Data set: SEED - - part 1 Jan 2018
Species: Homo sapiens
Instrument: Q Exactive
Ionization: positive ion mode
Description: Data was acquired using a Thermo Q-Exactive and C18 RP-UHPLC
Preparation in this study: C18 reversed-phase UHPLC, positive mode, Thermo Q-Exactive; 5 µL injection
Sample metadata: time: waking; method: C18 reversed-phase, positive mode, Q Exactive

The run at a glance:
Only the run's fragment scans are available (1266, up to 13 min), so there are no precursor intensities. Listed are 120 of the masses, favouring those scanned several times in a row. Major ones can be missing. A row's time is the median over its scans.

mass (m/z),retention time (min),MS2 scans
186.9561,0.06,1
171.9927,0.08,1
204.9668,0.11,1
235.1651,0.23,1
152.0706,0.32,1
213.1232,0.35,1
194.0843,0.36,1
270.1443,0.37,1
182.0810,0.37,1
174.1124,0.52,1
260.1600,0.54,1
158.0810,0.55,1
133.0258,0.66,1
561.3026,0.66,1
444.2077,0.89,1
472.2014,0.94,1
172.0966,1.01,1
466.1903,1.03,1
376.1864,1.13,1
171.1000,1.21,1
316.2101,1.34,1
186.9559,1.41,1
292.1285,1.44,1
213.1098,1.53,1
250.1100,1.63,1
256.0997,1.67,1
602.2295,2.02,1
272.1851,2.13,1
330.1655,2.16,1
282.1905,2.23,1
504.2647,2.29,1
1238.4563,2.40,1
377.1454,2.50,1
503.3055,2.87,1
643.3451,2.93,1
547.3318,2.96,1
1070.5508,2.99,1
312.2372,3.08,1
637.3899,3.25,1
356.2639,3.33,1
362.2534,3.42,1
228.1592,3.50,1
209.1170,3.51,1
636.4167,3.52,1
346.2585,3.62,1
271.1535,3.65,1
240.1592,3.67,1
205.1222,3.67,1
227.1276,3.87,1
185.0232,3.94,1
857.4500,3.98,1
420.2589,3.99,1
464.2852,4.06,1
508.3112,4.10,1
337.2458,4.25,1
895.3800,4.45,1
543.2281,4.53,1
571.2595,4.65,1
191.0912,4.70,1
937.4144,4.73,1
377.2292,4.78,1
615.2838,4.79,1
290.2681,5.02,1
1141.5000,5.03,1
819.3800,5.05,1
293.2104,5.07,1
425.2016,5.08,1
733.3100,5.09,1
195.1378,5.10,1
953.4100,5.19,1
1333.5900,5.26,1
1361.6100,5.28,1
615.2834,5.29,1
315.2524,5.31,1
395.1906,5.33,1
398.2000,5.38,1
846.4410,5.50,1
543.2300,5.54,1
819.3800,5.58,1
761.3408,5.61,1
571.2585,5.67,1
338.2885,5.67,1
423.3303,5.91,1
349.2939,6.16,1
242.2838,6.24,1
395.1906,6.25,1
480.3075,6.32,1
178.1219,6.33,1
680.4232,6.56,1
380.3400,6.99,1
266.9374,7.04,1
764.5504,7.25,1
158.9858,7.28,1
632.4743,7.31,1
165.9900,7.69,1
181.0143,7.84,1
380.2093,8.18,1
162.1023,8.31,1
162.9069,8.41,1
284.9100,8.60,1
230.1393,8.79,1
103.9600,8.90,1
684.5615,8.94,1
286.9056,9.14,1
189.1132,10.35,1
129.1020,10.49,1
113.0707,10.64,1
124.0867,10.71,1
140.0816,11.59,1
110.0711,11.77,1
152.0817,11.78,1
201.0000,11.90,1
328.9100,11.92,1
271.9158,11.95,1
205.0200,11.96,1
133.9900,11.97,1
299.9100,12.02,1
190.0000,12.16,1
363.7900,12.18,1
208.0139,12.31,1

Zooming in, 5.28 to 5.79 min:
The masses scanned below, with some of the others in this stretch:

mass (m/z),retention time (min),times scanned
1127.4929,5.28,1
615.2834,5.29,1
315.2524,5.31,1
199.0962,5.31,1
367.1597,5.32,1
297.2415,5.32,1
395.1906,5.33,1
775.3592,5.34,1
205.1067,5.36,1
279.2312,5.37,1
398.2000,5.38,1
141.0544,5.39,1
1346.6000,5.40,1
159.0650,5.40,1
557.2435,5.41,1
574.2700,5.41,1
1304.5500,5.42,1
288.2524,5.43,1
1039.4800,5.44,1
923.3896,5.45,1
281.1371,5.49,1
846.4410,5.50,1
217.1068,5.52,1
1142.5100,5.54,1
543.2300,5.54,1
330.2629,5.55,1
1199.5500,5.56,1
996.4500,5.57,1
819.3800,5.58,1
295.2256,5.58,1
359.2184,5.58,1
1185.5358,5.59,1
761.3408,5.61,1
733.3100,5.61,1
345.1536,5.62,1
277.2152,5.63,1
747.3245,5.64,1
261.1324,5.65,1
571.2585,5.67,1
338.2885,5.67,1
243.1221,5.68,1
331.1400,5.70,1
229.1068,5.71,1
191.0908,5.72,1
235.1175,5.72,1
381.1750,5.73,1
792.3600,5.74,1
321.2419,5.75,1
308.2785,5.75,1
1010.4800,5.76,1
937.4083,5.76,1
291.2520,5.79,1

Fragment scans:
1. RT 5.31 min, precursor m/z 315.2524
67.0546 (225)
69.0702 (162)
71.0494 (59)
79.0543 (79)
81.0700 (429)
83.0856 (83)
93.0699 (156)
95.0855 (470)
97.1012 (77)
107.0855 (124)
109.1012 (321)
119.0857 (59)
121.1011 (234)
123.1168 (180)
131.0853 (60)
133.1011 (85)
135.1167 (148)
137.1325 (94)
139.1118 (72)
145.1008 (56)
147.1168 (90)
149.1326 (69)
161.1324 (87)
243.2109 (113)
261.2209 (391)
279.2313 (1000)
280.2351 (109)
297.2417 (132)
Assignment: Ion C18H35O4+, likely [M+H]+ of C18H34O4; structure open. Estimated probability 0.81.
Peaks: 297.2417 C18H33O3+; 279.2313 C18H31O2+; 261.2209 C18H29O+; 243.2109 C18H27+; 161.1324 C12H17+; 149.1326 C11H17+; 147.1168 C11H15+; 145.1008 C11H13+; 139.1118 C9H15O+; 137.1325 C10H17+; 135.1167 C10H15+; 133.1011 C10H13+; 131.0853 C10H11+; 123.1168 C9H15+; 121.1011 C9H13+; 119.0857 C9H11+; 109.1012 C8H13+; 107.0855 C8H11+; 97.1012 C7H13+; 95.0855 C7H11+; 93.0699 C7H9+; 83.0856 C6H11+; 81.0700 C6H9+; 79.0543 C6H7+; 71.0494 C4H7O+; 69.0702 C5H9+; 67.0546 C5H7+
Possible structures for C18H34O4 [M+H]+ (probability): 18-hydroxy-(9,10)-epoxy-octadecanoate, O=C(O)CCCCCCCC1OC1CCCCCCCCO, p=0.10; other, p=0.90

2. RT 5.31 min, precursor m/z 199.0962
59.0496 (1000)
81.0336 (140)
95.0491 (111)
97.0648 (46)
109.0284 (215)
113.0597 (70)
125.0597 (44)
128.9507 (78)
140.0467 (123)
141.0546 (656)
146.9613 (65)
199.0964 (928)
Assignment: The ion is C10H15O4+. Estimated probability 0.99.
Peaks: 199.0964 C10H15O4+ precursor; 141.0546 C7H9O3+; 140.0467 C7H8O3+•; 125.0597 C7H9O2+; 113.0597 C6H9O2+; 109.0284 C6H5O2+; 97.0648 C6H9O+; 95.0491 C6H7O+; 81.0336 C5H5O+; 59.0496 C3H7O+

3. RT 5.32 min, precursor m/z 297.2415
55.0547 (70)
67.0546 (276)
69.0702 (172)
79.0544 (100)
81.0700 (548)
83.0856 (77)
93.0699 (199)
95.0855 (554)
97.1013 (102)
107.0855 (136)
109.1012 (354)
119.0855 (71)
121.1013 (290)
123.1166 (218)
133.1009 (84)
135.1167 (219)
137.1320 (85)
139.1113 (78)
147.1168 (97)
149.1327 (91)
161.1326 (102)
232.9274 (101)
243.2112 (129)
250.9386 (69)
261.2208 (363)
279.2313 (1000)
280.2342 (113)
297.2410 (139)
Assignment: Appears at about the same time as scan 1, and together they fit one molecule, C18H34O4, as [M+H]+ there and [M+H-H2O]+ here. The ion is then C18H33O3+.
Peaks: 297.2410 C18H33O3+ precursor; 279.2313 C18H31O2+; 261.2208 C18H29O+; 243.2112 C18H27+; 161.1326 C12H17+; 149.1327 C11H17+; 147.1168 C11H15+; 139.1113 C9H15O+; 137.1320 C10H17+; 135.1167 C10H15+; 133.1009 C10H13+; 123.1166 C9H15+; 121.1013 C9H13+; 119.0855 C9H11+; 109.1012 C8H13+; 107.0855 C8H11+; 97.1013 C7H13+; 95.0855 C7H11+; 93.0699 C7H9+; 83.0856 C6H11+; 81.0700 C6H9+; 79.0544 C6H7+; 69.0702 C5H9+; 67.0546 C5H7+; 55.0547 C4H7+

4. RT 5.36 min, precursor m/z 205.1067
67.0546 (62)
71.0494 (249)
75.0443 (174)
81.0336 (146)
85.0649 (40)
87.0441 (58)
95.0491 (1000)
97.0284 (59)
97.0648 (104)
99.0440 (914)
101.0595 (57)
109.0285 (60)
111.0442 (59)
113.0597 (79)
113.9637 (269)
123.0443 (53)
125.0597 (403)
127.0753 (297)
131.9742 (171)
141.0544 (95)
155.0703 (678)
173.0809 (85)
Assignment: The ion is C9H17O5+. Estimated probability 0.99.
Peaks: 173.0809 C8H13O4+; 155.0703 C8H11O3+; 141.0544 C7H9O3+; 127.0753 C7H11O2+; 125.0597 C7H9O2+; 123.0443 C7H7O2+; 113.0597 C6H9O2+; 111.0442 C6H7O2+; 109.0285 C6H5O2+; 101.0595 C5H9O2+; 99.0440 C5H7O2+; 97.0648 C6H9O+; 97.0284 C5H5O2+; 95.0491 C6H7O+; 87.0441 C4H7O2+; 85.0649 C5H9O+; 81.0336 C5H5O+; 75.0443 C3H7O2+; 71.0494 C4H7O+; 67.0546 C5H7+

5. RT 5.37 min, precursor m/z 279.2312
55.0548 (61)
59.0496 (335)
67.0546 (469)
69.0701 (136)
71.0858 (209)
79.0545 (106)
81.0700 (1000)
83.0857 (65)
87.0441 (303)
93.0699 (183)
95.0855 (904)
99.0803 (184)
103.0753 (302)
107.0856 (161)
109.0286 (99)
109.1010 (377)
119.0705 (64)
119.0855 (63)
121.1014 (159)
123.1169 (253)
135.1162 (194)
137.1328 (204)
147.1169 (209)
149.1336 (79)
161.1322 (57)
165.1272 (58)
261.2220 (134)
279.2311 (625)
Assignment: Appears at about the same time as scan 1, and the two masses fit one molecule, C18H34O4, as [M+H]+ there and [M+H-2H2O]+ here. That would make the ion C18H31O2+.
Peaks: 279.2311 C18H31O2+ precursor; 261.2220 C18H29O+; 165.1272 C11H17O+; 161.1322 C12H17+; 147.1169 C11H15+; 137.1328 C10H17+; 135.1162 C10H15+; 123.1169 C9H15+; 121.1014 C9H13+; 119.0855 C9H11+; 109.1010 C8H13+; 109.0286 C6H5O2+; 107.0856 C8H11+; 103.0753 C5H11O2+; 99.0803 C6H11O+; 95.0855 C7H11+; 93.0699 C7H9+; 87.0441 C4H7O2+; 83.0857 C6H11+; 81.0700 C6H9+; 79.0545 C6H7+; 71.0858 C5H11+; 69.0701 C5H9+; 67.0546 C5H7+; 59.0496 C3H7O+; 55.0548 C4H7+

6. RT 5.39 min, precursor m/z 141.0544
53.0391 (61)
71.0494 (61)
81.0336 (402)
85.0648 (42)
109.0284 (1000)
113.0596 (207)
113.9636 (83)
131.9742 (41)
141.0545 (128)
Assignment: The ion is C7H9O3+. Estimated probability 1.00.
Peaks: 141.0545 C7H9O3+ precursor; 113.0596 C6H9O2+; 109.0284 C6H5O2+; 85.0648 C5H9O+; 81.0336 C5H5O+; 71.0494 C4H7O+; 53.0391 C4H5+

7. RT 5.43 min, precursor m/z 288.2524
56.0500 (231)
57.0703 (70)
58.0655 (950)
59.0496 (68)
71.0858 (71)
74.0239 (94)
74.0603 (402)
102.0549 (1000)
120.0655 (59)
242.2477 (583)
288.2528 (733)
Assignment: Ion C16H34NO3+, likely [M+H]+ of C16H33NO3; structure open. Estimated probability 0.95. Class: Carboxylic acids and derivatives.
Peaks: 288.2528 C16H34NO3+ precursor; 242.2477 C15H32NO+; 120.0655 C4H10NO3+; 102.0549 C4H8NO2+; 74.0603 C3H8NO+; 74.0239 C2H4NO2+; 71.0858 C5H11+; 59.0496 C3H7O+; 58.0655 C3H8N+; 57.0703 C4H9+; 56.0500 C3H6N+

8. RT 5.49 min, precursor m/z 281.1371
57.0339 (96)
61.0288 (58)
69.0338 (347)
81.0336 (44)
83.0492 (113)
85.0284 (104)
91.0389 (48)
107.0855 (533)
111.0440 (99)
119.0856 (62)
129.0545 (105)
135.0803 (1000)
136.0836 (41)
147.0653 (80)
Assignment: The ion is C15H21O5+. Estimated probability 0.99.
Peaks: 147.0653 C6H11O4+; 135.0803 C9H11O+; 129.0545 C6H9O3+; 119.0856 C9H11+; 111.0440 C6H7O2+; 107.0855 C8H11+; 91.0389 C3H7O3+; 85.0284 C4H5O2+; 83.0492 C5H7O+; 81.0336 C5H5O+; 69.0338 C4H5O+; 61.0288 C2H5O2+; 57.0339 C3H5O+
Possible structures for C15H22O6 [M+H-H2O]+ (probability): Cc1ccc(C2OC(CO)C(O)C(C(O)CO)O2)cc1C, p=0.09; Cc1ccc(C2OCC(O)C(C(O)C(O)CO)O2)c(C)c1, p=0.05; other, p=0.86

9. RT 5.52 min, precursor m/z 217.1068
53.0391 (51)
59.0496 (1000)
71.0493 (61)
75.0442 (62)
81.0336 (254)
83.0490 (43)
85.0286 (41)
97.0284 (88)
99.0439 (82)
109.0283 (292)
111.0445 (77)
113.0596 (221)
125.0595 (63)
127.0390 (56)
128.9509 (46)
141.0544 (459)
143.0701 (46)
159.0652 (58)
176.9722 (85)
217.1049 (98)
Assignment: The ion is C10H17O5+. Estimated probability 0.93.
Peaks: 217.1049 C10H17O5+ precursor; 159.0652 C7H11O4+; 143.0701 C7H11O3+; 141.0544 C7H9O3+; 127.0390 C6H7O3+; 125.0595 C7H9O2+; 113.0596 C6H9O2+; 111.0445 C6H7O2+; 109.0283 C6H5O2+; 99.0439 C5H7O2+; 97.0284 C5H5O2+; 85.0286 C4H5O2+; 83.0490 C5H7O+; 81.0336 C5H5O+; 75.0442 C3H7O2+; 71.0493 C4H7O+; 59.0496 C3H7O+; 53.0391 C4H5+

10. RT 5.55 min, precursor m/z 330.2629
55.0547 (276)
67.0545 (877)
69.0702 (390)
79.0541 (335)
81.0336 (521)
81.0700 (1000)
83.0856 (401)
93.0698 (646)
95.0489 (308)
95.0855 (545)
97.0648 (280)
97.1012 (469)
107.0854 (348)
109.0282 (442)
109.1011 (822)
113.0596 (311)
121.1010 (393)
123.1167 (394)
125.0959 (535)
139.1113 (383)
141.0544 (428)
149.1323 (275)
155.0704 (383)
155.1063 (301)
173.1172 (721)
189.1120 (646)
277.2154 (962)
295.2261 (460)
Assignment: The ion is C18H36NO4+. Estimated probability 1.00.
Peaks: 295.2261 C18H31O3+; 277.2154 C18H29O2+; 189.1120 C9H17O4+; 173.1172 C9H17O3+; 155.1063 C9H15O2+; 155.0704 C8H11O3+; 149.1323 C11H17+; 141.0544 C7H9O3+; 139.1113 C9H15O+; 125.0959 C8H13O+; 123.1167 C9H15+; 121.1010 C9H13+; 113.0596 C6H9O2+; 109.1011 C8H13+; 109.0282 C6H5O2+; 107.0854 C8H11+; 97.1012 C7H13+; 97.0648 C6H9O+; 95.0855 C7H11+; 95.0489 C6H7O+; 93.0698 C7H9+; 83.0856 C6H11+; 81.0700 C6H9+; 81.0336 C5H5O+; 79.0541 C6H7+; 69.0702 C5H9+; 67.0545 C5H7+; 55.0547 C4H7+

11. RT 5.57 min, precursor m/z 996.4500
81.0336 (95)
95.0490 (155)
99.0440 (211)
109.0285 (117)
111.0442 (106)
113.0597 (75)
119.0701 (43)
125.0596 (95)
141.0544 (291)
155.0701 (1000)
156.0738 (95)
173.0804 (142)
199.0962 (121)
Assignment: Small ions: 155.0701 C8H11O3+, 141.0544 C7H9O3+, 125.0596 C7H9O2+, 113.0597 C6H9O2+, 111.0442 C6H7O2+, 109.0285 C6H5O2+, 99.0440 C5H7O2+, 95.0490 C6H7O+, 81.0336 C5H5O+.

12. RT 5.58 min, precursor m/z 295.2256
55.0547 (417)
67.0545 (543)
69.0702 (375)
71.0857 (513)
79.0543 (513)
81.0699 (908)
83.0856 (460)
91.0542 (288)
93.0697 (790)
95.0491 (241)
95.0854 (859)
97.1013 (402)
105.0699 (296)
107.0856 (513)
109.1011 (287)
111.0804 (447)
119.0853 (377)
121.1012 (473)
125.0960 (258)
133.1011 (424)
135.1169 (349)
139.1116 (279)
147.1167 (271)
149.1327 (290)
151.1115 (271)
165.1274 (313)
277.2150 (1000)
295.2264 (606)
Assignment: The ion is C18H31O3+. Estimated probability 1.00.
Peaks: 295.2264 C18H31O3+ precursor; 277.2150 C18H29O2+; 165.1274 C11H17O+; 151.1115 C10H15O+; 149.1327 C11H17+; 147.1167 C11H15+; 139.1116 C9H15O+; 135.1169 C10H15+; 133.1011 C10H13+; 125.0960 C8H13O+; 121.1012 C9H13+; 119.0853 C9H11+; 111.0804 C7H11O+; 109.1011 C8H13+; 107.0856 C8H11+; 105.0699 C8H9+; 97.1013 C7H13+; 95.0854 C7H11+; 95.0491 C6H7O+; 93.0697 C7H9+; 91.0542 C7H7+; 83.0856 C6H11+; 81.0699 C6H9+; 79.0543 C6H7+; 71.0857 C5H11+; 69.0702 C5H9+; 67.0545 C5H7+; 55.0547 C4H7+

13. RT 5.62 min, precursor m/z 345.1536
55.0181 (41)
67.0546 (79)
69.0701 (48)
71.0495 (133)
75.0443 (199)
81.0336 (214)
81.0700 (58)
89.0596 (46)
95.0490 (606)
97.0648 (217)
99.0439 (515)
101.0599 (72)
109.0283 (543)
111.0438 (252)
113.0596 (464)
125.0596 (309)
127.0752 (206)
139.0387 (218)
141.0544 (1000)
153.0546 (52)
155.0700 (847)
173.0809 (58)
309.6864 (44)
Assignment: The ion is C16H25O8+. Estimated probability 0.93.
Peaks: 173.0809 C8H13O4+; 155.0700 C8H11O3+; 153.0546 C8H9O3+; 141.0544 C7H9O3+; 139.0387 C7H7O3+; 127.0752 C7H11O2+; 125.0596 C7H9O2+; 113.0596 C6H9O2+; 111.0438 C6H7O2+; 109.0283 C6H5O2+; 101.0599 C5H9O2+; 99.0439 C5H7O2+; 97.0648 C6H9O+; 95.0490 C6H7O+; 89.0596 C4H9O2+; 81.0700 C6H9+; 81.0336 C5H5O+; 75.0443 C3H7O2+; 71.0495 C4H7O+; 69.0701 C5H9+; 67.0546 C5H7+; 55.0181 C3H3O+

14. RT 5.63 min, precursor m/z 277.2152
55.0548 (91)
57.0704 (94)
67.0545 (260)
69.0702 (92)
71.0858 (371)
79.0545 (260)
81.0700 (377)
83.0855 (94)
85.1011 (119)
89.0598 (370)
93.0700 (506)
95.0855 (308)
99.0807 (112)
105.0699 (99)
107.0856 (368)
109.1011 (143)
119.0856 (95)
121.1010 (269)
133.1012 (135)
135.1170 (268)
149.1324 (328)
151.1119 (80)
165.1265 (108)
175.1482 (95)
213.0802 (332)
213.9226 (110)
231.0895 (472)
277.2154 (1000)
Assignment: The ion is C18H29O2+. Estimated probability 1.00.
Peaks: 277.2154 C18H29O2+ precursor; 175.1482 C13H19+; 165.1265 C11H17O+; 151.1119 C10H15O+; 149.1324 C11H17+; 135.1170 C10H15+; 133.1012 C10H13+; 121.1010 C9H13+; 119.0856 C9H11+; 109.1011 C8H13+; 107.0856 C8H11+; 105.0699 C8H9+; 99.0807 C6H11O+; 95.0855 C7H11+; 93.0700 C7H9+; 85.1011 C6H13+; 83.0855 C6H11+; 81.0700 C6H9+; 79.0545 C6H7+; 71.0858 C5H11+; 69.0702 C5H9+; 67.0545 C5H7+; 57.0704 C4H9+; 55.0548 C4H7+

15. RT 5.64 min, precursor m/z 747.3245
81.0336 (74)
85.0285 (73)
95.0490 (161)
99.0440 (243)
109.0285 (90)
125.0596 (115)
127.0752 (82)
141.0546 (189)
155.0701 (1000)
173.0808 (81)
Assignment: Best formula C31H54O20 as [M+H]+; not identified further.
Peaks: 173.0808 C8H13O4+; 155.0701 C8H11O3+; 141.0546 C7H9O3+; 127.0752 C7H11O2+; 125.0596 C7H9O2+; 109.0285 C6H5O2+; 99.0440 C5H7O2+; 95.0490 C6H7O+; 85.0285 C4H5O2+; 81.0336 C5H5O+

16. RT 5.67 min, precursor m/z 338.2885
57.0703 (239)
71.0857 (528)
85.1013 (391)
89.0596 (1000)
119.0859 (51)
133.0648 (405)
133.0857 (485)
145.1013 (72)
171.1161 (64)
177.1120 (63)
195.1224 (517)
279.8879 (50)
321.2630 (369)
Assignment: Ion C17H40NO5+, likely [M+NH4]+ of C17H36O5; structure open. Estimated probability 0.96. Class: Organooxygen compounds.
Peaks: 321.2630 C17H37O5+; 195.1224 C8H19O5+; 145.1013 C11H13+; 119.0859 C9H11+; 85.1013 C6H13+; 71.0857 C5H11+; 57.0703 C4H9+
Possible structures for C17H36O5 [M+NH4]+ (probability): 2-[2-[2-(2-nonoxyethoxy)ethoxy]ethoxy]ethanol, CCCCCCCCCOCCOCCOCCOCCO, p=0.29; 2-[2-[2-[2-(7-methyloctoxy)ethoxy]ethoxy]ethoxy]ethanol, CC(C)CCCCCCOCCOCCOCCOCCO, p=0.18; 2-[2-[2-[2-(6-methyloctoxy)ethoxy]ethoxy]ethoxy]ethanol, CCC(C)CCCCCOCCOCCOCCOCCO, p=0.09; other, p=0.44

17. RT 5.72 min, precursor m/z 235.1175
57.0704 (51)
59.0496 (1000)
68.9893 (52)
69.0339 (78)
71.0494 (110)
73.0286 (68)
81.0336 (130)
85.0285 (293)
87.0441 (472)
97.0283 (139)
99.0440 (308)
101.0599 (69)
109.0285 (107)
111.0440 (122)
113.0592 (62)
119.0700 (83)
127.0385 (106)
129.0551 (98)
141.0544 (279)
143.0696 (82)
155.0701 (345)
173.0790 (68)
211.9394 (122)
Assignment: The ion is C10H19O6+. Estimated probability 0.99.
Peaks: 155.0701 C8H11O3+; 143.0696 C7H11O3+; 141.0544 C7H9O3+; 129.0551 C6H9O3+; 127.0385 C6H7O3+; 119.0700 C5H11O3+; 113.0592 C6H9O2+; 111.0440 C6H7O2+; 109.0285 C6H5O2+; 101.0599 C5H9O2+; 99.0440 C5H7O2+; 97.0283 C5H5O2+; 87.0441 C4H7O2+; 85.0285 C4H5O2+; 81.0336 C5H5O+; 73.0286 C3H5O2+; 71.0494 C4H7O+; 69.0339 C4H5O+; 59.0496 C3H7O+; 57.0704 C4H9+

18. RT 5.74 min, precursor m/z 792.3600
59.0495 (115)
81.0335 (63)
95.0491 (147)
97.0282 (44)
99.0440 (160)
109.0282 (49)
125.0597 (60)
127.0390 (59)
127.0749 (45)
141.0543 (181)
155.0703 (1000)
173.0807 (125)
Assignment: Small ions: 155.0703 C8H11O3+, 127.0390 C6H7O3+, 125.0597 C7H9O2+, 99.0440 C5H7O2+, 95.0491 C6H7O+, 81.0335 C5H5O+, 59.0495 C3H7O+.

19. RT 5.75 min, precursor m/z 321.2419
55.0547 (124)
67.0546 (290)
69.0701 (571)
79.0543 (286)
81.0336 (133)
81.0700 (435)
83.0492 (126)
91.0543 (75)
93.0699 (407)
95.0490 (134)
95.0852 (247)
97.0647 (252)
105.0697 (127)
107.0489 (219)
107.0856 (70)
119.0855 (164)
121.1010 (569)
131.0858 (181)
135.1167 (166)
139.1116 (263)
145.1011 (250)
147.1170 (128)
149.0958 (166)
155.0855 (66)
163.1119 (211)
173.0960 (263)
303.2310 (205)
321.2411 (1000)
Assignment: Level 3: related to the [M+H]+ ion of Dihydrotestosterone, CC12CCC3C(CCC4CC(=O)CCC43C)C1CCC2O, with +CH2O (+30.0106 Da). Likely C20H32O3, observed as [M+H]+. The formula is firmer than the structure.
Peaks: 321.2411 C20H33O3+ precursor; 173.0960 C12H13O+; 163.1119 C11H15O+; 149.0958 C10H13O+; 147.1170 C11H15+; 145.1011 C11H13+; 139.1116 C9H15O+; 135.1167 C10H15+; 131.0858 C10H11+; 121.1010 C9H13+; 119.0855 C9H11+; 107.0856 C8H11+; 107.0489 C7H7O+; 105.0697 C8H9+; 97.0647 C6H9O+; 95.0852 C7H11+; 95.0490 C6H7O+; 93.0699 C7H9+; 91.0543 C7H7+; 83.0492 C5H7O+; 81.0700 C6H9+; 79.0543 C6H7+; 69.0701 C5H9+; 67.0546 C5H7+; 55.0547 C4H7+

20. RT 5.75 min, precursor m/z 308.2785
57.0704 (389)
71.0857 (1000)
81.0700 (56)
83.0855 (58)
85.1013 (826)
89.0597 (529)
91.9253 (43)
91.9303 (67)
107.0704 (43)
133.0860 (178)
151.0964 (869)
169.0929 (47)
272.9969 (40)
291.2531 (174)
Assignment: Ion C16H38NO4+, likely [M+NH4]+ of C16H34O4; structure open. Estimated probability 0.95. Class: Organooxygen compounds.
Peaks: 291.2531 C16H35O4+; 151.0964 C6H15O4+; 107.0704 C4H11O3+; 85.1013 C6H13+; 83.0855 C6H11+; 81.0700 C6H9+; 71.0857 C5H11+; 57.0704 C4H9+
Possible structures for C16H34O4 [M+NH4]+ (probability): 2-[2-(2-decoxyethoxy)ethoxy]ethanol, CCCCCCCCCCOCCOCCOCCO, p=0.49; 2-[2-[2-(8-methylnonoxy)ethoxy]ethoxy]ethanol, CC(C)CCCCCCCOCCOCCOCCO, p=0.14; 2-[2-[2-(3-methylnonoxy)ethoxy]ethoxy]ethanol, CCCCCCC(C)CCOCCOCCOCCO, p=0.06; 2-[2-[2-(7-methylnonoxy)ethoxy]ethoxy]ethanol, CCC(C)CCCCCCOCCOCCOCCO, p=0.04; other, p=0.27

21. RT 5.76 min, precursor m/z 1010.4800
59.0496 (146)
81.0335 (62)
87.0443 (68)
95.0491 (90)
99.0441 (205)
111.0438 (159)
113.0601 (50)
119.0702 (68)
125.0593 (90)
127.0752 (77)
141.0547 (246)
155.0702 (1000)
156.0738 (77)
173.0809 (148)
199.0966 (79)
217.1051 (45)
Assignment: Small ions: 155.0702 C8H11O3+, 141.0547 C7H9O3+, 127.0752 C7H11O2+, 119.0702 C5H11O3+, 113.0601 C6H9O2+, 99.0441 C5H7O2+, 95.0491 C6H7O+, 87.0443 C4H7O2+, 81.0335 C5H5O+, 59.0496 C3H7O+.

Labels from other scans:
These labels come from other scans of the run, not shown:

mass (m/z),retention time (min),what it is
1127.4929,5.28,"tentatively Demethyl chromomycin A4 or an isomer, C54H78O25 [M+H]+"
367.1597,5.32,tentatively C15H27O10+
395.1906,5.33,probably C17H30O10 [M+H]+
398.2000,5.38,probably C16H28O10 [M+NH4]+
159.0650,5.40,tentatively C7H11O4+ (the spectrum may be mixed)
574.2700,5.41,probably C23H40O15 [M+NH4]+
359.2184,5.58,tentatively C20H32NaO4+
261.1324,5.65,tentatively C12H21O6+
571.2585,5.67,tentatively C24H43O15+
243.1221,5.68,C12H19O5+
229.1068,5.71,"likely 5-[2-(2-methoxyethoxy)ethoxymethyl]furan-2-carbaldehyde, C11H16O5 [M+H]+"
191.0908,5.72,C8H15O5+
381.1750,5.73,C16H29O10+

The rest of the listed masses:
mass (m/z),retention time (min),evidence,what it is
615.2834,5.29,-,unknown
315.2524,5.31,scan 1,probably C18H34O4 [M+H]+
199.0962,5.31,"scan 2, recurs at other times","C10H15O4+ (perhaps background, or a peak's tail)"
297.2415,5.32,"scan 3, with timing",probably [M+H-H2O]+ of the molecule that gives 315.2524 (C18H34O4)
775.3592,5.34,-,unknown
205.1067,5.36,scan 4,C9H17O5+
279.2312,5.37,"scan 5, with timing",probably [M+H-2H2O]+ of the molecule that gives 315.2524 (C18H34O4)
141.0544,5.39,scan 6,C7H9O3+
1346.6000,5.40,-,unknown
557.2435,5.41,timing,probably [M+H]+ of the molecule that gives 574.2700 (C23H40O15)
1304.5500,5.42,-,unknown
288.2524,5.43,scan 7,probably C16H33NO3 [M+H]+
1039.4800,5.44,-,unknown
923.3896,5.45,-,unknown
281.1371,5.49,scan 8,C15H21O5+
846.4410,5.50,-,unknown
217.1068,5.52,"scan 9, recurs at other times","C10H17O5+ (perhaps background, or a peak's tail)"
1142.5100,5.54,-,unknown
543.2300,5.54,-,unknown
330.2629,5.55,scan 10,C18H36NO4+
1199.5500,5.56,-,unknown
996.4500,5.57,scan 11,unknown
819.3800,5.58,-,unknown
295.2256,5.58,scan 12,C18H31O3+
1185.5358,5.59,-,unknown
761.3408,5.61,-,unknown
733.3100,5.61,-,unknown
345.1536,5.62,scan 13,C16H25O8+
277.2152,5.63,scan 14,C18H29O2+
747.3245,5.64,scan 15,probably C31H54O20 [M+H]+
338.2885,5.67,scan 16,probably C17H36O5 [M+NH4]+
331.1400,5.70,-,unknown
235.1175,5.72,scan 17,C10H19O6+
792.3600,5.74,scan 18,unknown
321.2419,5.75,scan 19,probably C20H32O3 [M+H]+
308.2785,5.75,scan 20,"probably C16H34O4 [M+NH4]+, in a PEG-type series, so probably a contaminant"
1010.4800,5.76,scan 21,unknown
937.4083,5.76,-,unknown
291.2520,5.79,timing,"probably [M+H]+ of the molecule that gives 308.2785 (C16H34O4), in a PEG-type series, so probably a contaminant"

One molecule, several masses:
- At 5.31 min, 3 masses probably come from one molecule, C18H34O4: 315.2524 [M+H]+, 297.2415 [M+H-H2O]+ and 279.2312 [M+H-2H2O]+.
- At 5.41 min, 2 masses probably come from one molecule, C23H40O15: 574.2700 [M+NH4]+ and 557.2435 [M+H]+.
- At 5.75 min, 2 masses probably come from one molecule, C16H34O4, in a PEG-type series, so probably a contaminant: 308.2785 [M+NH4]+ and 291.2520 [M+H]+.